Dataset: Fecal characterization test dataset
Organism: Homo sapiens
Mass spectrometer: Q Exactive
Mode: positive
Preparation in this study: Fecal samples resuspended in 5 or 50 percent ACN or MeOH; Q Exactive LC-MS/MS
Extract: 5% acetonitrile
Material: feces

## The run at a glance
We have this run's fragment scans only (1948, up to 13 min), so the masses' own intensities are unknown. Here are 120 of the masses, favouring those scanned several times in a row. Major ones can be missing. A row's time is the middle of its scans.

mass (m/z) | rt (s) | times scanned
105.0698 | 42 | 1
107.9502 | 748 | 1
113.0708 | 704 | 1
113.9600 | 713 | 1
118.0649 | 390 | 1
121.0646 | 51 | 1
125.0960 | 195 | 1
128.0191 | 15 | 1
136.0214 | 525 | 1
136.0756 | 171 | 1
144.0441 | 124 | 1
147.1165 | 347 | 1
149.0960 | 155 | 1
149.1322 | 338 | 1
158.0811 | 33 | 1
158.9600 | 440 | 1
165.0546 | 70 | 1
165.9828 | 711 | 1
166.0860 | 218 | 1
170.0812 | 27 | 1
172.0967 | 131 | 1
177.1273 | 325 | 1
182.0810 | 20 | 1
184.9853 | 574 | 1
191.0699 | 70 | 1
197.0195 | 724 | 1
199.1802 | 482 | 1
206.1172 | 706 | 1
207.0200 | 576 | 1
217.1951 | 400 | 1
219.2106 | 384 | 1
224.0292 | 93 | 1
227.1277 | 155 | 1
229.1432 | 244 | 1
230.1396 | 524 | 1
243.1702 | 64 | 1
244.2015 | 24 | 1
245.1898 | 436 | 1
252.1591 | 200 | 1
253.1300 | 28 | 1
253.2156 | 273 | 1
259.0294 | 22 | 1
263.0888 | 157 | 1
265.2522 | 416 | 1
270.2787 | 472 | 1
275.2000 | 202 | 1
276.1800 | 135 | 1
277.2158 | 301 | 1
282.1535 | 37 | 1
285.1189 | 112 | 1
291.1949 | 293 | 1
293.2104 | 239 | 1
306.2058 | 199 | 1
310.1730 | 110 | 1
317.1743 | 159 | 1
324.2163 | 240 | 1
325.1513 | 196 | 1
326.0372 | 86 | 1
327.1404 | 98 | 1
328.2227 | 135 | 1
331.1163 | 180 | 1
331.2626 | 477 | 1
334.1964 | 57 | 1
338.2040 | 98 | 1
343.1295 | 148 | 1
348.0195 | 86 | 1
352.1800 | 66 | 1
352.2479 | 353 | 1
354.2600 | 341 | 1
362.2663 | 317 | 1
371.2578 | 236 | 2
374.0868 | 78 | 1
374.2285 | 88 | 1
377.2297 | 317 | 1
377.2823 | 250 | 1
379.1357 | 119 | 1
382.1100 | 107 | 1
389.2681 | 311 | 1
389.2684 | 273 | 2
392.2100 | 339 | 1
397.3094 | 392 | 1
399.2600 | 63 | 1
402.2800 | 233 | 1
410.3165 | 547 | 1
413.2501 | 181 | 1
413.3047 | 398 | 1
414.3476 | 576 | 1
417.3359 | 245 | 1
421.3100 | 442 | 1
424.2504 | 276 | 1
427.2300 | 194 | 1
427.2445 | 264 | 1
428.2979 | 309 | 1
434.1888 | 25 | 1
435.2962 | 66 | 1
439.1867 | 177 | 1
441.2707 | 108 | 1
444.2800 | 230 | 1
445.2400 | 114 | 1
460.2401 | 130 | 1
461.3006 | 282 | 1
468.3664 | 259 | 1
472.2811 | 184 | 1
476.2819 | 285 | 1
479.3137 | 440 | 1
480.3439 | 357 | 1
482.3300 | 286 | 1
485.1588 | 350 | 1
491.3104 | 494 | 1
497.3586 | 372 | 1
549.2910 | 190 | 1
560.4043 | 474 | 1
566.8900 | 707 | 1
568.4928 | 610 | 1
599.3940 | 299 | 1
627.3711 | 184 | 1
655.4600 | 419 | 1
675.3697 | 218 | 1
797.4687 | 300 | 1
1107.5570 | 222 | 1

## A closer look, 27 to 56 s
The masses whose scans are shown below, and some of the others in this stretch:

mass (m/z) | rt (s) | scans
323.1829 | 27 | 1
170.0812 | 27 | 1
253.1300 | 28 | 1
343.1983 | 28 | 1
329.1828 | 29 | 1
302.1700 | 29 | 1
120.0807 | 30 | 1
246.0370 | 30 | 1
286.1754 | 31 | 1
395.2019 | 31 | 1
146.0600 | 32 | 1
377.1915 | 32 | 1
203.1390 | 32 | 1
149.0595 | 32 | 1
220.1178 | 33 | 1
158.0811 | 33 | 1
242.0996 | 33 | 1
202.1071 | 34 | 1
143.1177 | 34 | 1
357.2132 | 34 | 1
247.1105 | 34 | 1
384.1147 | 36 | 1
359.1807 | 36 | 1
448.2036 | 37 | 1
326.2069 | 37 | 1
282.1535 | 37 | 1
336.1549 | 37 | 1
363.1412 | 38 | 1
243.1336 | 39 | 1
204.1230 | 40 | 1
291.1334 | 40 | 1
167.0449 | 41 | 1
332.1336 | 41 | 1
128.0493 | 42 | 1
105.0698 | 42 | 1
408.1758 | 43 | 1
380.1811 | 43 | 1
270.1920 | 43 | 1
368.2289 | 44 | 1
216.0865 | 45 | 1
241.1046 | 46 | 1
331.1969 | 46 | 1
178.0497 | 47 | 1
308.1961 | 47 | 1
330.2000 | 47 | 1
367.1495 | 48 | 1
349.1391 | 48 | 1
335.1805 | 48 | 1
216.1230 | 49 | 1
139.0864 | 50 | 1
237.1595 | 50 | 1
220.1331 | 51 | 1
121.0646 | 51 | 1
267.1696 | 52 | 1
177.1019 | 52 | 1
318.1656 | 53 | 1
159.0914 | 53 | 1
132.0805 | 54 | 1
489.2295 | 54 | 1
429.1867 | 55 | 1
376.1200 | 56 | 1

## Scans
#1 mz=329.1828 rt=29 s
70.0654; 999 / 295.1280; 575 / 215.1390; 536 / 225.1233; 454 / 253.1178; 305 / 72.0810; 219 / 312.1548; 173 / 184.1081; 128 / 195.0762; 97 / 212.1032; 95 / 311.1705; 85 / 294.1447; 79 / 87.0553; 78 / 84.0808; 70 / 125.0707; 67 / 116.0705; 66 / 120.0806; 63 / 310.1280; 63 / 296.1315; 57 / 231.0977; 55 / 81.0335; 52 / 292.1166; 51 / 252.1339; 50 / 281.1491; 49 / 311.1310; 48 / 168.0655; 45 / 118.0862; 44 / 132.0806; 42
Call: [M+H]+ of C14H24N4O5; a weak lead is Asn-Pro-Val, CC(C)C(NC(=O)C1CCCN1C(=O)C(N)CC(N)=O)C(=O)O or something close to it.
Fragment ions: m/z 70.0654 C4H8N+; m/z 72.0810 C4H10N+; m/z 81.0335 C5H5O+; m/z 84.0808 C5H10N+; m/z 87.0553 C3H7N2O+; m/z 116.0705 C5H10NO2+; m/z 118.0862 C5H12NO2+; m/z 120.0806 C8H10N+; m/z 125.0707 C6H9N2O+; m/z 132.0806 C9H10N+; m/z 168.0655 C8H10NO3+; m/z 184.1081 C8H14N3O2+; m/z 195.0762 C9H11N2O3+; m/z 212.1032 C9H14N3O3+; m/z 215.1390 C10H19N2O3+; m/z 225.1233 C11H17N2O3+; m/z 231.0977 C9H15N2O5+; m/z 252.1339 C12H18N3O3+; m/z 253.1178 C12H17N2O4+; m/z 294.1447 C14H20N3O4+; m/z 311.1705 C14H23N4O4+; m/z 312.1548 C14H22N3O5+

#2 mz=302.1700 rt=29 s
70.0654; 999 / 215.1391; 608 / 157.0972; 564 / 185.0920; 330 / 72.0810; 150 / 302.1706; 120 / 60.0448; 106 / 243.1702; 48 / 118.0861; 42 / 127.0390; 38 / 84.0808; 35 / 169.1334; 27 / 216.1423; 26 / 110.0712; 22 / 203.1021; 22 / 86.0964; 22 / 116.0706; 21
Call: [M+H]+ of C13H23N3O5; probably Ser-Pro-Val, CC(C)C(NC(=O)C1CCCN1C(=O)C(N)CO)C(=O)O or a near isomer.
Fragment ions: m/z 60.0448 C2H6NO+; m/z 70.0654 C4H8N+; m/z 72.0810 C4H10N+; m/z 118.0861 C5H12NO2+; m/z 157.0972 C7H13N2O2+; m/z 185.0920 C8H13N2O3+; m/z 215.1391 C10H19N2O3+; m/z 243.1702 C12H23N2O3+; m/z 302.1706 C13H24N3O5+ precursor

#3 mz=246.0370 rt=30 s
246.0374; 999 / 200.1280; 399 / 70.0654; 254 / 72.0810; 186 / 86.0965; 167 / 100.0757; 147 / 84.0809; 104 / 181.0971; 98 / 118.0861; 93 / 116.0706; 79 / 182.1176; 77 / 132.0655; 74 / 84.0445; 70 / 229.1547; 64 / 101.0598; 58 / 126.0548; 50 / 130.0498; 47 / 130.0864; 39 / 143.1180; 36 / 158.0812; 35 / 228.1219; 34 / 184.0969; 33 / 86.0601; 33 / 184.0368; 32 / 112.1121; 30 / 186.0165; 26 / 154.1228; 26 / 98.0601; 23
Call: The ion is C10H9NNaO5+. This ion alone may not settle the call.

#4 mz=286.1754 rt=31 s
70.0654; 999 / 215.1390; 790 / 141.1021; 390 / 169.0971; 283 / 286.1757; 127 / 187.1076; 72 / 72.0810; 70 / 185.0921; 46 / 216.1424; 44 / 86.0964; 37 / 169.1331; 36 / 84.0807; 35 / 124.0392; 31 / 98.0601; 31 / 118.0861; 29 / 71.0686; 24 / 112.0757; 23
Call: [M+H]+ of C13H23N3O4; a weak lead is Ala-Pro-Val, CC(N)C(=O)N1CCCC1C(=O)NC(C(=O)O)C(C)C or something close to it.
Fragment ions: m/z 70.0654 C4H8N+; m/z 72.0810 C4H10N+; m/z 141.1021 C7H13N2O+; m/z 169.0971 C8H13N2O2+; m/z 185.0921 C8H13N2O3+; m/z 187.1076 C8H15N2O3+; m/z 215.1390 C10H19N2O3+; m/z 286.1757 C13H24N3O4+ precursor

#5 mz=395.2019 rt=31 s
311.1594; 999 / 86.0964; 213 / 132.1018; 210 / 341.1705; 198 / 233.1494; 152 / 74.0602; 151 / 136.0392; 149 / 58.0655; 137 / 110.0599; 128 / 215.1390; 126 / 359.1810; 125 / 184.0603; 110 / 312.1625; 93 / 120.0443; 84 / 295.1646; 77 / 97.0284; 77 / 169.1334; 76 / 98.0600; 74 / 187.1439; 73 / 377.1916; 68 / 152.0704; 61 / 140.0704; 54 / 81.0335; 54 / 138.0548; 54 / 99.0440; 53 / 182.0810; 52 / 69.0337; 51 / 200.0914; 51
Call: Ion C16H31N2O9+, likely [M+H]+ of C16H30N2O9; structure open.
Fragment ions: m/z 58.0655 C3H8N+; m/z 69.0337 C4H5O+; m/z 74.0602 C3H8NO+; m/z 81.0335 C5H5O+; m/z 86.0964 C5H12N+; m/z 97.0284 C5H5O2+; m/z 98.0600 C5H8NO+; m/z 99.0440 C5H7O2+; m/z 110.0599 C6H8NO+; m/z 120.0443 C7H6NO+; m/z 132.1018 C6H14NO2+; m/z 136.0392 C7H6NO2+; m/z 138.0548 C7H8NO2+; m/z 140.0704 C7H10NO2+; m/z 152.0704 C8H10NO2+; m/z 169.1334 C9H17N2O+; m/z 182.0810 C9H12NO3+; m/z 184.0603 C8H10NO4+; m/z 187.1439 C9H19N2O2+; m/z 200.0914 C9H14NO4+; m/z 215.1390 C10H19N2O3+; m/z 233.1494 C10H21N2O4+; m/z 295.1646 C15H23N2O4+; m/z 311.1594 C15H23N2O5+; m/z 341.1705 C16H25N2O6+; m/z 359.1810 C16H27N2O7+; m/z 377.1916 C16H29N2O8+

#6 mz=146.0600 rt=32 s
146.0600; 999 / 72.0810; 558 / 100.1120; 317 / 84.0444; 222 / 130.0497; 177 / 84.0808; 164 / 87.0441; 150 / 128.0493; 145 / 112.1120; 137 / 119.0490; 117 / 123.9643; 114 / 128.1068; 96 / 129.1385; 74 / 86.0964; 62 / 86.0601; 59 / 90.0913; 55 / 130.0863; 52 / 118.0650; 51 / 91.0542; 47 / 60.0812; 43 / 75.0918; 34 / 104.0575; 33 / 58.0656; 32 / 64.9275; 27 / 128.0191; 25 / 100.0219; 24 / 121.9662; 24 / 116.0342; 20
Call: Tentative composition C9H8NO+. This scan alone may not settle the call.

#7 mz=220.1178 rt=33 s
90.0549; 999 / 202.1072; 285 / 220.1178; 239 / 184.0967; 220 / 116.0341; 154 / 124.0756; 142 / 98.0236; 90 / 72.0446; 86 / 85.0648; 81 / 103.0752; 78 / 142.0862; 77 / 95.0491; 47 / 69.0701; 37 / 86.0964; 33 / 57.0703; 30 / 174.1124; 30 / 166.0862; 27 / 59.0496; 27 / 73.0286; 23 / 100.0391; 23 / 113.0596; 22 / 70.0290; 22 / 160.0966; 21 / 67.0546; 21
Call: [M+H]+ of pantothenic acid (C9H17NO5); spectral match. CC(C)(CO)C(O)C(=O)NCCC(=O)O.
Fragment ions: m/z 57.0703 C4H9+; m/z 59.0496 C3H7O+; m/z 67.0546 C5H7+; m/z 69.0701 C5H9+; m/z 70.0290 C3H4NO+; m/z 72.0446 C3H6NO+; m/z 73.0286 C3H5O2+; m/z 85.0648 C5H9O+; m/z 86.0964 C5H12N+; m/z 90.0549 C3H8NO2+; m/z 95.0491 C6H7O+; m/z 98.0236 C4H4NO2+; m/z 100.0391 C4H6NO2+; m/z 103.0752 C5H11O2+ (piece *C(O)C(C)(C)CO); m/z 113.0596 C6H9O2+; m/z 116.0341 C4H6NO3+ (piece *C(=O)NCCC(=O)O); m/z 124.0756 C7H10NO+; m/z 142.0862 C7H12NO2+; m/z 160.0966 C7H14NO3+ (piece *CNC(=O)C(O)C(C)(C)CO); m/z 166.0862 C9H12NO2+; m/z 174.1124 C8H16NO3+; m/z 184.0967 C9H14NO3+; m/z 202.1072 C9H16NO4+; m/z 220.1178 C9H18NO5+ precursor

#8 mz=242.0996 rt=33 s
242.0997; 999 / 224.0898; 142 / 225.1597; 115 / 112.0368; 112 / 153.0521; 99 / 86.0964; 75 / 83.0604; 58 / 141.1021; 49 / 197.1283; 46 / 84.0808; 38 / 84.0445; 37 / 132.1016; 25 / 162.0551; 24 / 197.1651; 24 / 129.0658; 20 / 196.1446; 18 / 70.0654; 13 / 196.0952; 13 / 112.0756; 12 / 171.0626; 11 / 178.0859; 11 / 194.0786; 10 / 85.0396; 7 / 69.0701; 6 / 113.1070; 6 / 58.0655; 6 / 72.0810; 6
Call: Comes out with scan 7, and the two masses fit one molecule, C9H17NO5, as [M+H]+ there and [M+Na]+ here. Likely pantothenic acid, CC(C)(CO)C(O)C(=O)NCCC(=O)O (C9H17NO5, [M+Na]+).
Fragment ions: m/z 58.0655 C3H8N+; m/z 69.0701 C5H9+; m/z 70.0654 C4H8N+; m/z 72.0810 C4H10N+; m/z 84.0445 C4H6NO+; m/z 84.0808 C5H10N+; m/z 86.0964 C5H12N+; m/z 112.0368 C3H7NNaO2+; m/z 112.0756 C6H10NO+; m/z 132.1016 C6H14NO2+; m/z 153.0521 C6H10NaO3+; m/z 171.0626 C6H12NaO4+; m/z 194.0786 C8H13NNaO3+; m/z 196.0952 C8H15NNaO3+; m/z 224.0898 C9H15NNaO4+; m/z 242.0997 C9H17NNaO5+ precursor
Candidates for C9H17NO5 [M+Na]+, with the chance of each: pantothenic acid, CC(C)(CO)C(O)C(=O)NCCC(=O)O, p=74%; 3-[(2,4-dihydroxy-4-methylpentanoyl)amino]propanoic acid, CC(C)(O)CC(O)C(=O)NCCC(=O)O, p=6%; CC(C)(CO)C(O)C(=O)OCCC(N)=O, p=5%; something else, p=15%

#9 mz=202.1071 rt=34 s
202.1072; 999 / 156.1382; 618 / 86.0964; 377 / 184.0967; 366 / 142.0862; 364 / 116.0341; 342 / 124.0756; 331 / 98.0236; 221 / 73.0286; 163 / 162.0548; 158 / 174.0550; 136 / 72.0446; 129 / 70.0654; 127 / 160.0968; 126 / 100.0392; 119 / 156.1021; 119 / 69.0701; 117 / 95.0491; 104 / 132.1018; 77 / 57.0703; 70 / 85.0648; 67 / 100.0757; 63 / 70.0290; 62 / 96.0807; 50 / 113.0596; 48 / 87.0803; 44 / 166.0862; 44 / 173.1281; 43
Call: Elutes with scan 7, and the two masses fit one molecule, C9H17NO5, as [M+H]+ there and [M+H-H2O]+ here. Likely pantothenic acid, CC(C)(CO)C(O)C(=O)NCCC(=O)O (C9H17NO5, [M+H-H2O]+). Likely class: Organooxygen compounds.
Fragment ions: m/z 57.0703 C4H9+; m/z 69.0701 C5H9+; m/z 70.0290 C3H4NO+; m/z 70.0654 C4H8N+; m/z 72.0446 C3H6NO+; m/z 73.0286 C3H5O2+; m/z 85.0648 C5H9O+; m/z 86.0964 C5H12N+; m/z 87.0803 C5H11O+; m/z 95.0491 C6H7O+; m/z 96.0807 C6H10N+; m/z 98.0236 C4H4NO2+; m/z 100.0392 C4H6NO2+; m/z 100.0757 C5H10NO+; m/z 113.0596 C6H9O2+; m/z 116.0341 C4H6NO3+ (piece *C(=O)NCCC(=O)O); m/z 124.0756 C7H10NO+; m/z 132.1018 C6H14NO2+; m/z 142.0862 C7H12NO2+; m/z 156.1021 C8H14NO2+; m/z 160.0968 C7H14NO3+; m/z 166.0862 C9H12NO2+; m/z 184.0967 C9H14NO3+; m/z 202.1072 C9H16NO4+ precursor
Candidates for C9H17NO5 [M+H-H2O]+, with the chance of each: pantothenic acid, CC(C)(CO)C(O)C(=O)NCCC(=O)O, p=84%; something else, p=16%

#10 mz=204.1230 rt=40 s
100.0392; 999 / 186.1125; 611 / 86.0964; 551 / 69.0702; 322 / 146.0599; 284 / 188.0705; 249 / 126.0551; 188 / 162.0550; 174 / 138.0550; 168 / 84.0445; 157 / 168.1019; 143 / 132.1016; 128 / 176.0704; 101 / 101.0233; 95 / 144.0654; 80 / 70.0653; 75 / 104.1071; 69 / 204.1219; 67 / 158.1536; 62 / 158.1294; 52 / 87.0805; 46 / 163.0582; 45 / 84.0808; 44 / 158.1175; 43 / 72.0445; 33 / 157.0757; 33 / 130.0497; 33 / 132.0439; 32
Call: The ion is C9H18NO4+.
Fragment ions: m/z 69.0702 C5H9+; m/z 70.0653 C4H8N+; m/z 84.0445 C4H6NO+; m/z 84.0808 C5H10N+; m/z 86.0964 C5H12N+; m/z 87.0805 C5H11O+; m/z 100.0392 C4H6NO2+; m/z 101.0233 C4H5O3+; m/z 104.1071 C5H14NO+; m/z 126.0551 C6H8NO2+; m/z 132.1016 C6H14NO2+; m/z 138.0550 C7H8NO2+; m/z 144.0654 C6H10NO3+; m/z 158.1175 C8H16NO2+; m/z 168.1019 C9H14NO2+; m/z 186.1125 C9H16NO3+; m/z 204.1219 C9H18NO4+ precursor

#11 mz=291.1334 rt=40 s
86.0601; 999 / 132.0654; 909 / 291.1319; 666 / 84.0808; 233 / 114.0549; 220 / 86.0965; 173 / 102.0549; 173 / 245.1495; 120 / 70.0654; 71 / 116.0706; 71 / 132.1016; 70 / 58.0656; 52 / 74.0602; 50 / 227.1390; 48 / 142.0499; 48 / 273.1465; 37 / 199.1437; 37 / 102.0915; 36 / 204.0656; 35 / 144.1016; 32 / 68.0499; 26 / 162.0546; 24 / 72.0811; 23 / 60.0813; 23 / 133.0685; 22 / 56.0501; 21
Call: Tentative formulas, best first: C15H19N2O4+ 0.68. The first would be C15H18N2O4 as [M+H]+. If C15H19N2O4+: assigned ions: 142.0499 C6H8NO3+, 132.1016 C6H14NO2+, 132.0654 C5H10NO3+, 116.0706 C5H10NO2+, 114.0549 C5H8NO2+, 102.0549 C4H8NO2+, 86.0965 C5H12N+, 86.0601 C4H8NO+, 84.0808 C5H10N+, 74.0602 C3H8NO+, 70.0654 C4H8N+, 58.0656 C3H8N+.

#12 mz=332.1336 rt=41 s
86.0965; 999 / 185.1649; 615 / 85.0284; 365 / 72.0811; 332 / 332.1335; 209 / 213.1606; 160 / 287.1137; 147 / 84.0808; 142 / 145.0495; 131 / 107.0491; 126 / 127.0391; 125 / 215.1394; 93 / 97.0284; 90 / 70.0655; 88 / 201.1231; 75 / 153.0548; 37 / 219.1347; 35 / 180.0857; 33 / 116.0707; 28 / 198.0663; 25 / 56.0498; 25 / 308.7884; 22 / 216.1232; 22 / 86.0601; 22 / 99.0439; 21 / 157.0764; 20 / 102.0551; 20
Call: The ion is C14H22NO8+.
Fragment ions: m/z 85.0284 C4H5O2+; m/z 97.0284 C5H5O2+; m/z 107.0491 C7H7O+; m/z 127.0391 C6H7O3+; m/z 145.0495 C6H9O4+; m/z 332.1335 C14H22NO8+ precursor

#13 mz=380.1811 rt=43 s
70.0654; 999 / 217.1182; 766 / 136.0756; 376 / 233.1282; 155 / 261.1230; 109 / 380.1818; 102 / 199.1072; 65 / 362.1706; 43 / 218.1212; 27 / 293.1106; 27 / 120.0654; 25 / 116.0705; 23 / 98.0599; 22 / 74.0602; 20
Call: Ion C18H26N3O6+, likely [M+H]+ of C18H25N3O6; structure open.
Fragment ions: m/z 70.0654 C4H8N+; m/z 136.0756 C8H10NO+; m/z 199.1072 C9H15N2O3+; m/z 217.1182 C9H17N2O4+; m/z 233.1282 C13H17N2O2+; m/z 261.1230 C14H17N2O3+; m/z 362.1706 C18H24N3O5+; m/z 380.1818 C18H26N3O6+ precursor
Candidates for C18H25N3O6 [M+H]+, with the chance of each: Tyr-Pro-Thr, CC(O)C(NC(=O)C1CCCN1C(=O)C(N)Cc1ccc(O)cc1)C(=O)O, p=49%; Thr-Pro-Tyr, CC(O)C(N)C(=O)N1CCCC1C(=O)NC(Cc1ccc(O)cc1)C(=O)O, p=4%; something else, p=47%

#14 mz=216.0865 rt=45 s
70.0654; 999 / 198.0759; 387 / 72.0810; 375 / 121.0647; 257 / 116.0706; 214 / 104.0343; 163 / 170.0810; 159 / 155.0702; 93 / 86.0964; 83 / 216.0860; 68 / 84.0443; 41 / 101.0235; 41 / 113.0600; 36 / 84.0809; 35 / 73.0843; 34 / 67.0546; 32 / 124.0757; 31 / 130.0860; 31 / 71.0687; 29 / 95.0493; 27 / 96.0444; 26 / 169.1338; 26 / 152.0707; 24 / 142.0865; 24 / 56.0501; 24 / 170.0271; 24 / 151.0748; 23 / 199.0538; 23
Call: Ion C9H14NO5+, likely [M+H]+ of C9H13NO5; structure open.
Fragment ions: m/z 70.0654 C4H8N+; m/z 72.0810 C4H10N+; m/z 84.0443 C4H6NO+; m/z 86.0964 C5H12N+; m/z 101.0235 C4H5O3+; m/z 104.0343 C3H6NO3+; m/z 116.0706 C5H10NO2+; m/z 121.0647 C8H9O+; m/z 155.0702 C8H11O3+; m/z 170.0810 C8H12NO3+; m/z 198.0759 C9H12NO4+; m/z 216.0860 C9H14NO5+ precursor
Candidates for C9H13NO5 [M+H]+, with the chance of each: Succinyl-L-proline, O=C(O)CCC(=O)N1CCCC1C(=O)O, p=23%; 1-(2-carboxypropanoyl)pyrrolidine-2-carboxylic acid, CC(C(=O)O)C(=O)N1CCCC1C(=O)O (in silico), p=7%; something else, p=70%

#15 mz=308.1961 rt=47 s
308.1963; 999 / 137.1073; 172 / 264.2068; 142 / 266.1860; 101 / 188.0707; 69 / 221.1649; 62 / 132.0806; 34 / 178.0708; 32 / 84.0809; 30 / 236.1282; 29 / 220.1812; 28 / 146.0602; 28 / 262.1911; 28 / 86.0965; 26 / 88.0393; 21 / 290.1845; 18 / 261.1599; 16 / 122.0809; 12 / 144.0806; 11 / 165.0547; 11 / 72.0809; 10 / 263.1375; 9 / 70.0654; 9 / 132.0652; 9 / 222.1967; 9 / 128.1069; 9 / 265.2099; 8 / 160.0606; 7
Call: Ion C16H26N3O3+, likely [M+H]+ of C16H25N3O3; structure open.
Fragment ions: m/z 70.0654 C4H8N+; m/z 72.0809 C4H10N+; m/z 84.0809 C5H10N+; m/z 86.0965 C5H12N+; m/z 88.0393 C3H6NO2+; m/z 122.0809 C4H12NO3+; m/z 128.1069 C7H14NO+; m/z 132.0652 C5H10NO3+; m/z 132.0806 C9H10N+; m/z 137.1073 C8H13N2+; m/z 144.0806 C10H10N+; m/z 146.0602 C9H8NO+; m/z 165.0547 C9H9O3+; m/z 220.1812 C13H22N3+; m/z 221.1649 C13H21N2O+; m/z 222.1967 C13H24N3+; m/z 236.1282 C13H18NO3+; m/z 261.1599 C15H21N2O2+; m/z 262.1911 C15H24N3O+; m/z 264.2068 C15H26N3O+; m/z 266.1860 C14H24N3O2+; m/z 308.1963 C16H26N3O3+ precursor

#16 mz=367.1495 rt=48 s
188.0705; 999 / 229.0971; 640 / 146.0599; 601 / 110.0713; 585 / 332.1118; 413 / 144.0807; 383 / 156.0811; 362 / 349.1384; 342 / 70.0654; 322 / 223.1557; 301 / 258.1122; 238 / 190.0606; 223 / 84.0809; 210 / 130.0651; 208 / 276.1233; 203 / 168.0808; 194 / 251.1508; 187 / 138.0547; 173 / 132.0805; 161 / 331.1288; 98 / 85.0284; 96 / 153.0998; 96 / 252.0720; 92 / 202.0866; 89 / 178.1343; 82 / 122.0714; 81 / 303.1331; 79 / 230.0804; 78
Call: [M+H]+ of C17H22N2O7; a weak lead is 1-beta-D-Glucopyranosyl-L-tryptophan, NC(Cc1cn(C2OC(CO)C(O)C(O)C2O)c2ccccc12)C(=O)O or something close to it.
Fragment ions: m/z 70.0654 C4H8N+; m/z 84.0809 C5H10N+; m/z 85.0284 C4H5O2+; m/z 130.0651 C9H8N+; m/z 132.0805 C9H10N+; m/z 138.0547 C7H8NO2+; m/z 144.0807 C10H10N+; m/z 146.0599 C9H8NO+; m/z 156.0811 C11H10N+; m/z 168.0808 C12H10N+; m/z 188.0705 C11H10NO2+; m/z 202.0866 C12H12NO2+; m/z 223.1557 C13H21NO2+•; m/z 229.0971 C13H13N2O2+; m/z 230.0804 C13H12NO3+; m/z 251.1508 C14H21NO3+•; m/z 258.1122 C15H16NO3+; m/z 276.1233 C15H18NO4+; m/z 303.1331 C16H19N2O4+; m/z 331.1288 C17H19N2O5+; m/z 332.1118 C17H18NO6+; m/z 349.1384 C17H21N2O6+
Candidates for C17H22N2O7 [M+H]+, with the chance of each: 1-beta-D-Glucopyranosyl-L-tryptophan, NC(Cc1cn(C2OC(CO)C(O)C(O)C2O)c2ccccc12)C(=O)O, p=37%; Tryptophan 2-C-mannoside, NC(Cc1c(C2OC(CO)C(O)C(O)C2O)[nH]c2ccccc12)C(=O)O, p=3%; something else, p=60%

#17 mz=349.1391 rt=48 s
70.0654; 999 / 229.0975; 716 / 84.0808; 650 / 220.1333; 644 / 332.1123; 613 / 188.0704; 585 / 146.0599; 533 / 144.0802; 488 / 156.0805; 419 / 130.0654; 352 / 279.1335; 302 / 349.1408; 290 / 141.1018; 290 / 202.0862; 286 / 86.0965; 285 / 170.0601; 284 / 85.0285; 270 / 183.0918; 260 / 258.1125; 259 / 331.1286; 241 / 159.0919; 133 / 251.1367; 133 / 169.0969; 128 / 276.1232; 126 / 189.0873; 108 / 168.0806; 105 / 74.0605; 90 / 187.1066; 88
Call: Appears at about the same time as scan 16, and together they fit one molecule, C17H22N2O7, as [M+H]+ there and [M+H-H2O]+ here. So this ion is probably C17H21N2O6+.
Fragment ions: m/z 70.0654 C4H8N+; m/z 74.0605 C3H8NO+; m/z 84.0808 C5H10N+; m/z 85.0285 C4H5O2+; m/z 86.0965 C5H12N+; m/z 130.0654 C9H8N+; m/z 141.1018 C7H13N2O+; m/z 144.0802 C10H10N+; m/z 146.0599 C9H8NO+; m/z 156.0805 C11H10N+; m/z 159.0919 C10H11N2+; m/z 168.0806 C12H10N+; m/z 169.0969 C8H13N2O2+; m/z 170.0601 C11H8NO+; m/z 183.0918 C12H11N2+; m/z 188.0704 C11H10NO2+; m/z 189.0873 C7H13N2O4+; m/z 202.0862 C12H12NO2+; m/z 220.1333 C13H18NO2+; m/z 229.0975 C13H13N2O2+; m/z 258.1125 C15H16NO3+; m/z 276.1232 C15H18NO4+; m/z 279.1335 C14H19N2O4+; m/z 331.1286 C17H19N2O5+; m/z 332.1123 C17H18NO6+; m/z 349.1408 C17H21N2O6+ precursor

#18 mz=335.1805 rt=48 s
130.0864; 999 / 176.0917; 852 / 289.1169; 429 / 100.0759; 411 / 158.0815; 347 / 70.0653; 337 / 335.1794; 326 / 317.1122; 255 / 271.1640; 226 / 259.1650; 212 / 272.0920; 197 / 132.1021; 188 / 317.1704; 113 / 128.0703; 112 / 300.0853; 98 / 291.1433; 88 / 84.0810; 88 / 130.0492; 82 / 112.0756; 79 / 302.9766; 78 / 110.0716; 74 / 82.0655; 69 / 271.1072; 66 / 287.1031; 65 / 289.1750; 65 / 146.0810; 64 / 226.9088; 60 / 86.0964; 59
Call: Ion C14H27N2O7+, likely [M+H]+ of C14H26N2O7; structure open.
Fragment ions: m/z 70.0653 C4H8N+; m/z 82.0655 C5H8N+; m/z 84.0810 C5H10N+; m/z 86.0964 C5H12N+; m/z 100.0759 C5H10NO+; m/z 112.0756 C6H10NO+; m/z 128.0703 C6H10NO2+; m/z 130.0492 C5H8NO3+; m/z 130.0864 C6H12NO2+; m/z 132.1021 C6H14NO2+; m/z 146.0810 C6H12NO3+; m/z 158.0815 C7H12NO3+; m/z 176.0917 C7H14NO4+; m/z 259.1650 C12H23N2O4+; m/z 271.1640 C13H23N2O4+; m/z 289.1750 C13H25N2O5+; m/z 291.1433 C13H23O7+; m/z 317.1704 C14H25N2O6+; m/z 335.1794 C14H27N2O7+ precursor

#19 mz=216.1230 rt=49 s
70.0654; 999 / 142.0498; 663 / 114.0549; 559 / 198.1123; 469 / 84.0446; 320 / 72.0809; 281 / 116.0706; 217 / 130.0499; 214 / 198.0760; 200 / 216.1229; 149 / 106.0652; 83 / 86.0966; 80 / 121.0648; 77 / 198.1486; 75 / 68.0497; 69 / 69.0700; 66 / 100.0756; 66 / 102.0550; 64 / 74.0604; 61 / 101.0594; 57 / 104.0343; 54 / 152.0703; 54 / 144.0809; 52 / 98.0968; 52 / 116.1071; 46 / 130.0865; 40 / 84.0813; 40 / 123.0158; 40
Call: Ion C10H18NO4+, likely [M+H]+ of C10H17NO4; structure open.
Fragment ions: m/z 68.0497 C4H6N+; m/z 69.0700 C5H9+; m/z 70.0654 C4H8N+; m/z 72.0809 C4H10N+; m/z 74.0604 C3H8NO+; m/z 84.0446 C4H6NO+; m/z 86.0966 C5H12N+; m/z 98.0968 C6H12N+; m/z 100.0756 C5H10NO+; m/z 101.0594 C5H9O2+; m/z 102.0550 C4H8NO2+; m/z 104.0343 C3H6NO3+; m/z 106.0652 C7H8N+; m/z 114.0549 C5H8NO2+; m/z 116.0706 C5H10NO2+; m/z 116.1071 C6H14NO+; m/z 121.0648 C8H9O+; m/z 130.0499 C5H8NO3+; m/z 130.0865 C6H12NO2+; m/z 142.0498 C6H8NO3+; m/z 144.0809 C10H10N+; m/z 152.0703 C8H10NO2+; m/z 198.1123 C10H16NO3+; m/z 216.1229 C10H18NO4+ precursor

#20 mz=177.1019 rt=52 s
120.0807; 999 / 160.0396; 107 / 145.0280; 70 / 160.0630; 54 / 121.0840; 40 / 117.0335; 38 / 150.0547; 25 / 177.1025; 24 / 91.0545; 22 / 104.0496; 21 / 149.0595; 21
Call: The ion is C10H13N2O+. Possibly formed in the source.
Fragment ions: m/z 120.0807 C8H10N+; m/z 177.1025 C10H13N2O+ precursor

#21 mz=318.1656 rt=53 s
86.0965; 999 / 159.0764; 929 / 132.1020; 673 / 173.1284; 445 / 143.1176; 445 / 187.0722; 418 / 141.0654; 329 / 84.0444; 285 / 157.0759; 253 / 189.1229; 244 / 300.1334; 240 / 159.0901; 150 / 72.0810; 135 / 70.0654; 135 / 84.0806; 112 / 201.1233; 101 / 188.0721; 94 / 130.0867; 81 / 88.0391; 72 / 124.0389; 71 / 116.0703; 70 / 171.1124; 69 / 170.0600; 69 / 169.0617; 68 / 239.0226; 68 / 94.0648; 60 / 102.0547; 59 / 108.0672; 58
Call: Ion C13H24N3O6+, likely [M+H]+ of C13H23N3O6; structure open.
Fragment ions: m/z 70.0654 C4H8N+; m/z 72.0810 C4H10N+; m/z 84.0444 C4H6NO+; m/z 84.0806 C5H10N+; m/z 86.0965 C5H12N+; m/z 88.0391 C3H6NO2+; m/z 94.0648 C6H8N+; m/z 102.0547 C4H8NO2+; m/z 116.0703 C5H10NO2+; m/z 124.0389 C6H6NO2+; m/z 130.0867 C6H12NO2+; m/z 132.1020 C6H14NO2+; m/z 141.0654 C6H9N2O2+; m/z 143.1176 C7H15N2O+; m/z 157.0759 C10H9N2+; m/z 159.0764 C6H11N2O3+; m/z 169.0617 C7H9N2O3+; m/z 170.0600 C11H8NO+; m/z 171.1124 C8H15N2O2+; m/z 173.1284 C8H17N2O2+; m/z 187.0722 C7H11N2O4+; m/z 189.1229 C8H17N2O3+; m/z 201.1233 C9H17N2O3+

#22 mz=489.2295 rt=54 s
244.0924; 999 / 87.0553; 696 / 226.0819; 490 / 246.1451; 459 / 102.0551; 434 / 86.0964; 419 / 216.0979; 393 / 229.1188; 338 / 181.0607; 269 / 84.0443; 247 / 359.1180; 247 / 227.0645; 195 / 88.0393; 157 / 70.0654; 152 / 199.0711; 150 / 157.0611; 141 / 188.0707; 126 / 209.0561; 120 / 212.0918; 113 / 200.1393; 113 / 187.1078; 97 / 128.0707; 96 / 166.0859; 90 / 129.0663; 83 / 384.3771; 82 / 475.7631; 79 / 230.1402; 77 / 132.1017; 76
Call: Ion C19H33N6O9+, likely [M+H]+ of C19H32N6O9; structure open. Likely class: Polypeptides.
Fragment ions: m/z 70.0654 C4H8N+; m/z 84.0443 C4H6NO+; m/z 86.0964 C5H12N+; m/z 87.0553 C3H7N2O+; m/z 88.0393 C3H6NO2+; m/z 102.0551 C4H8NO2+; m/z 128.0707 C6H10NO2+; m/z 129.0663 C5H9N2O2+; m/z 132.1017 C6H14NO2+; m/z 157.0611 C6H9N2O3+; m/z 166.0859 C9H12NO2+; m/z 181.0607 C8H9N2O3+; m/z 187.1078 C8H15N2O3+; m/z 188.0707 C11H10NO2+; m/z 199.0711 C8H11N2O4+; m/z 200.1393 C9H18N3O2+; m/z 212.0918 C10H14NO4+; m/z 216.0979 C8H14N3O4+; m/z 226.0819 C9H12N3O4+; m/z 227.0645 C7H9N5O4+•; m/z 230.1402 C12H16N5+; m/z 244.0924 C9H14N3O5+; m/z 246.1451 C10H20N3O4+
Candidates for C19H32N6O9 [M+H]+, with the chance of each: CCC(C)C(NC(=O)C(CC(N)=O)NC(=O)C(CCC(=O)O)NC(=O)C(N)CC(N)=O)C(=O)O, p=10%; CC(C)CC(NC(=O)C(CC(N)=O)NC(=O)C(CCC(=O)O)NC(=O)C(N)CC(N)=O)C(=O)O (in silico), p=8%; something else, p=82%

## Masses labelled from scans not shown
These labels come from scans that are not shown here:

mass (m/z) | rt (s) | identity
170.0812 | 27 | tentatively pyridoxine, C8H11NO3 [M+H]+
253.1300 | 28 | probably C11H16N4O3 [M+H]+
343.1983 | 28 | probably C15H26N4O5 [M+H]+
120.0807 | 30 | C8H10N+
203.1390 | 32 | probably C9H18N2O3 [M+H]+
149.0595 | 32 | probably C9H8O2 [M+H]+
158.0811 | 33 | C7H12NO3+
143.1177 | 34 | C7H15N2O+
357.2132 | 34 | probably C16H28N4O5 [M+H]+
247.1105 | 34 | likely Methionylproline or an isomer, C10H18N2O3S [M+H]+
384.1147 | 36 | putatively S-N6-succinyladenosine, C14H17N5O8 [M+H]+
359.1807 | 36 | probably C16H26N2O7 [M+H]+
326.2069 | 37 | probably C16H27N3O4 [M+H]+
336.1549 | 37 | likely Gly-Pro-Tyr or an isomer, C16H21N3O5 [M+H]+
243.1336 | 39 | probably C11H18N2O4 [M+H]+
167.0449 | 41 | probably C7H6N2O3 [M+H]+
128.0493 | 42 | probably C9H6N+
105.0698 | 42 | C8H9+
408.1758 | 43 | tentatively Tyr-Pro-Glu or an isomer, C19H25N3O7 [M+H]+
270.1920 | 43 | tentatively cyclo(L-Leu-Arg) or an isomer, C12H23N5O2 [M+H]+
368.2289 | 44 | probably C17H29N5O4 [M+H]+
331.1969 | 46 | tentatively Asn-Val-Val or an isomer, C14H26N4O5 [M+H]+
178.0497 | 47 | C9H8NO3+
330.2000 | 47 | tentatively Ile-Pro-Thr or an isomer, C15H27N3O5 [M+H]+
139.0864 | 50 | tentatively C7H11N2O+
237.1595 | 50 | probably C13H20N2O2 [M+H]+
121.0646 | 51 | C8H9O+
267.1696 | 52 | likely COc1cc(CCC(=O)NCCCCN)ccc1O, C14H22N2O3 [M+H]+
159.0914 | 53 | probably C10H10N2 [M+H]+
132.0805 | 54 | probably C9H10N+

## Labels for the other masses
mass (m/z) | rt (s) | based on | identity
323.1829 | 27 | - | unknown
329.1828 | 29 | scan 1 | tentatively Asn-Pro-Val or an isomer, C14H24N4O5 [M+H]+
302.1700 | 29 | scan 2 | likely Ser-Pro-Val or an isomer, C13H23N3O5 [M+H]+
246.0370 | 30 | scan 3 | probably C10H9NNaO5+
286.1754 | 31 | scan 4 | tentatively Ala-Pro-Val or an isomer, C13H23N3O4 [M+H]+
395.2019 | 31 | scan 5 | probably C16H30N2O9 [M+H]+
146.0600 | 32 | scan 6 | tentatively C9H8NO+
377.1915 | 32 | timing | probably [M+H-H2O]+ of the molecule that gives 395.2019 (C16H30N2O9)
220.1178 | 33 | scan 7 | putatively pantothenic acid, C9H17NO5 [M+H]+
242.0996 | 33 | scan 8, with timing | probably [M+Na]+ of the molecule that gives 220.1178 (putatively pantothenic acid)
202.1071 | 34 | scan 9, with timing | probably [M+H-H2O]+ of the molecule that gives 220.1178 (putatively pantothenic acid)
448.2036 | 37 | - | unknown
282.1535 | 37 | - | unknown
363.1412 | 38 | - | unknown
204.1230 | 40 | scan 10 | C9H18NO4+
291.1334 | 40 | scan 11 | unknown
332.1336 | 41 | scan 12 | C14H22NO8+
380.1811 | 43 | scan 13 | probably C18H25N3O6 [M+H]+
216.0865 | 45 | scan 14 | probably C9H13NO5 [M+H]+
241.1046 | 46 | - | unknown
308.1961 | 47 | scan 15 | probably C16H25N3O3 [M+H]+
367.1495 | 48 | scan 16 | tentatively 1-beta-D-Glucopyranosyl-L-tryptophan or an isomer, C17H22N2O7 [M+H]+
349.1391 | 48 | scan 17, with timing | probably [M+H-H2O]+ of the molecule that gives 367.1495 (tentatively 1-beta-D-Glucopyranosyl-L-tryptophan or an isomer)
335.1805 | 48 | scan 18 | probably C14H26N2O7 [M+H]+
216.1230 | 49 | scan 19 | probably C10H17NO4 [M+H]+
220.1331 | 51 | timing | probably [M+H-NH3]+ of the molecule that gives 237.1595 (C13H20N2O2)
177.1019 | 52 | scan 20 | C10H13N2O+
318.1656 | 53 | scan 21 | probably C13H23N3O6 [M+H]+
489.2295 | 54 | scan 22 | probably C19H32N6O9 [M+H]+
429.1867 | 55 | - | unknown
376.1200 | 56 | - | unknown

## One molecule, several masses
- At 31 s, 2 masses probably come from one molecule, C16H30N2O9: 395.2019 [M+H]+ and 377.1915 [M+H-H2O]+.
- At 33 s, 3 masses probably come from one molecule, putatively pantothenic acid (C9H17NO5): 220.1178 [M+H]+, 242.0996 [M+Na]+ and 202.1071 [M+H-H2O]+.
- At 48 s, 2 masses probably come from one molecule, tentatively 1-beta-D-Glucopyranosyl-L-tryptophan or an isomer (C17H22N2O7): 367.1495 [M+H]+ and 349.1391 [M+H-H2O]+.
- At 50 s, 2 masses probably come from one molecule, C13H20N2O2: 237.1595 [M+H]+ and 220.1331 [M+H-NH3]+.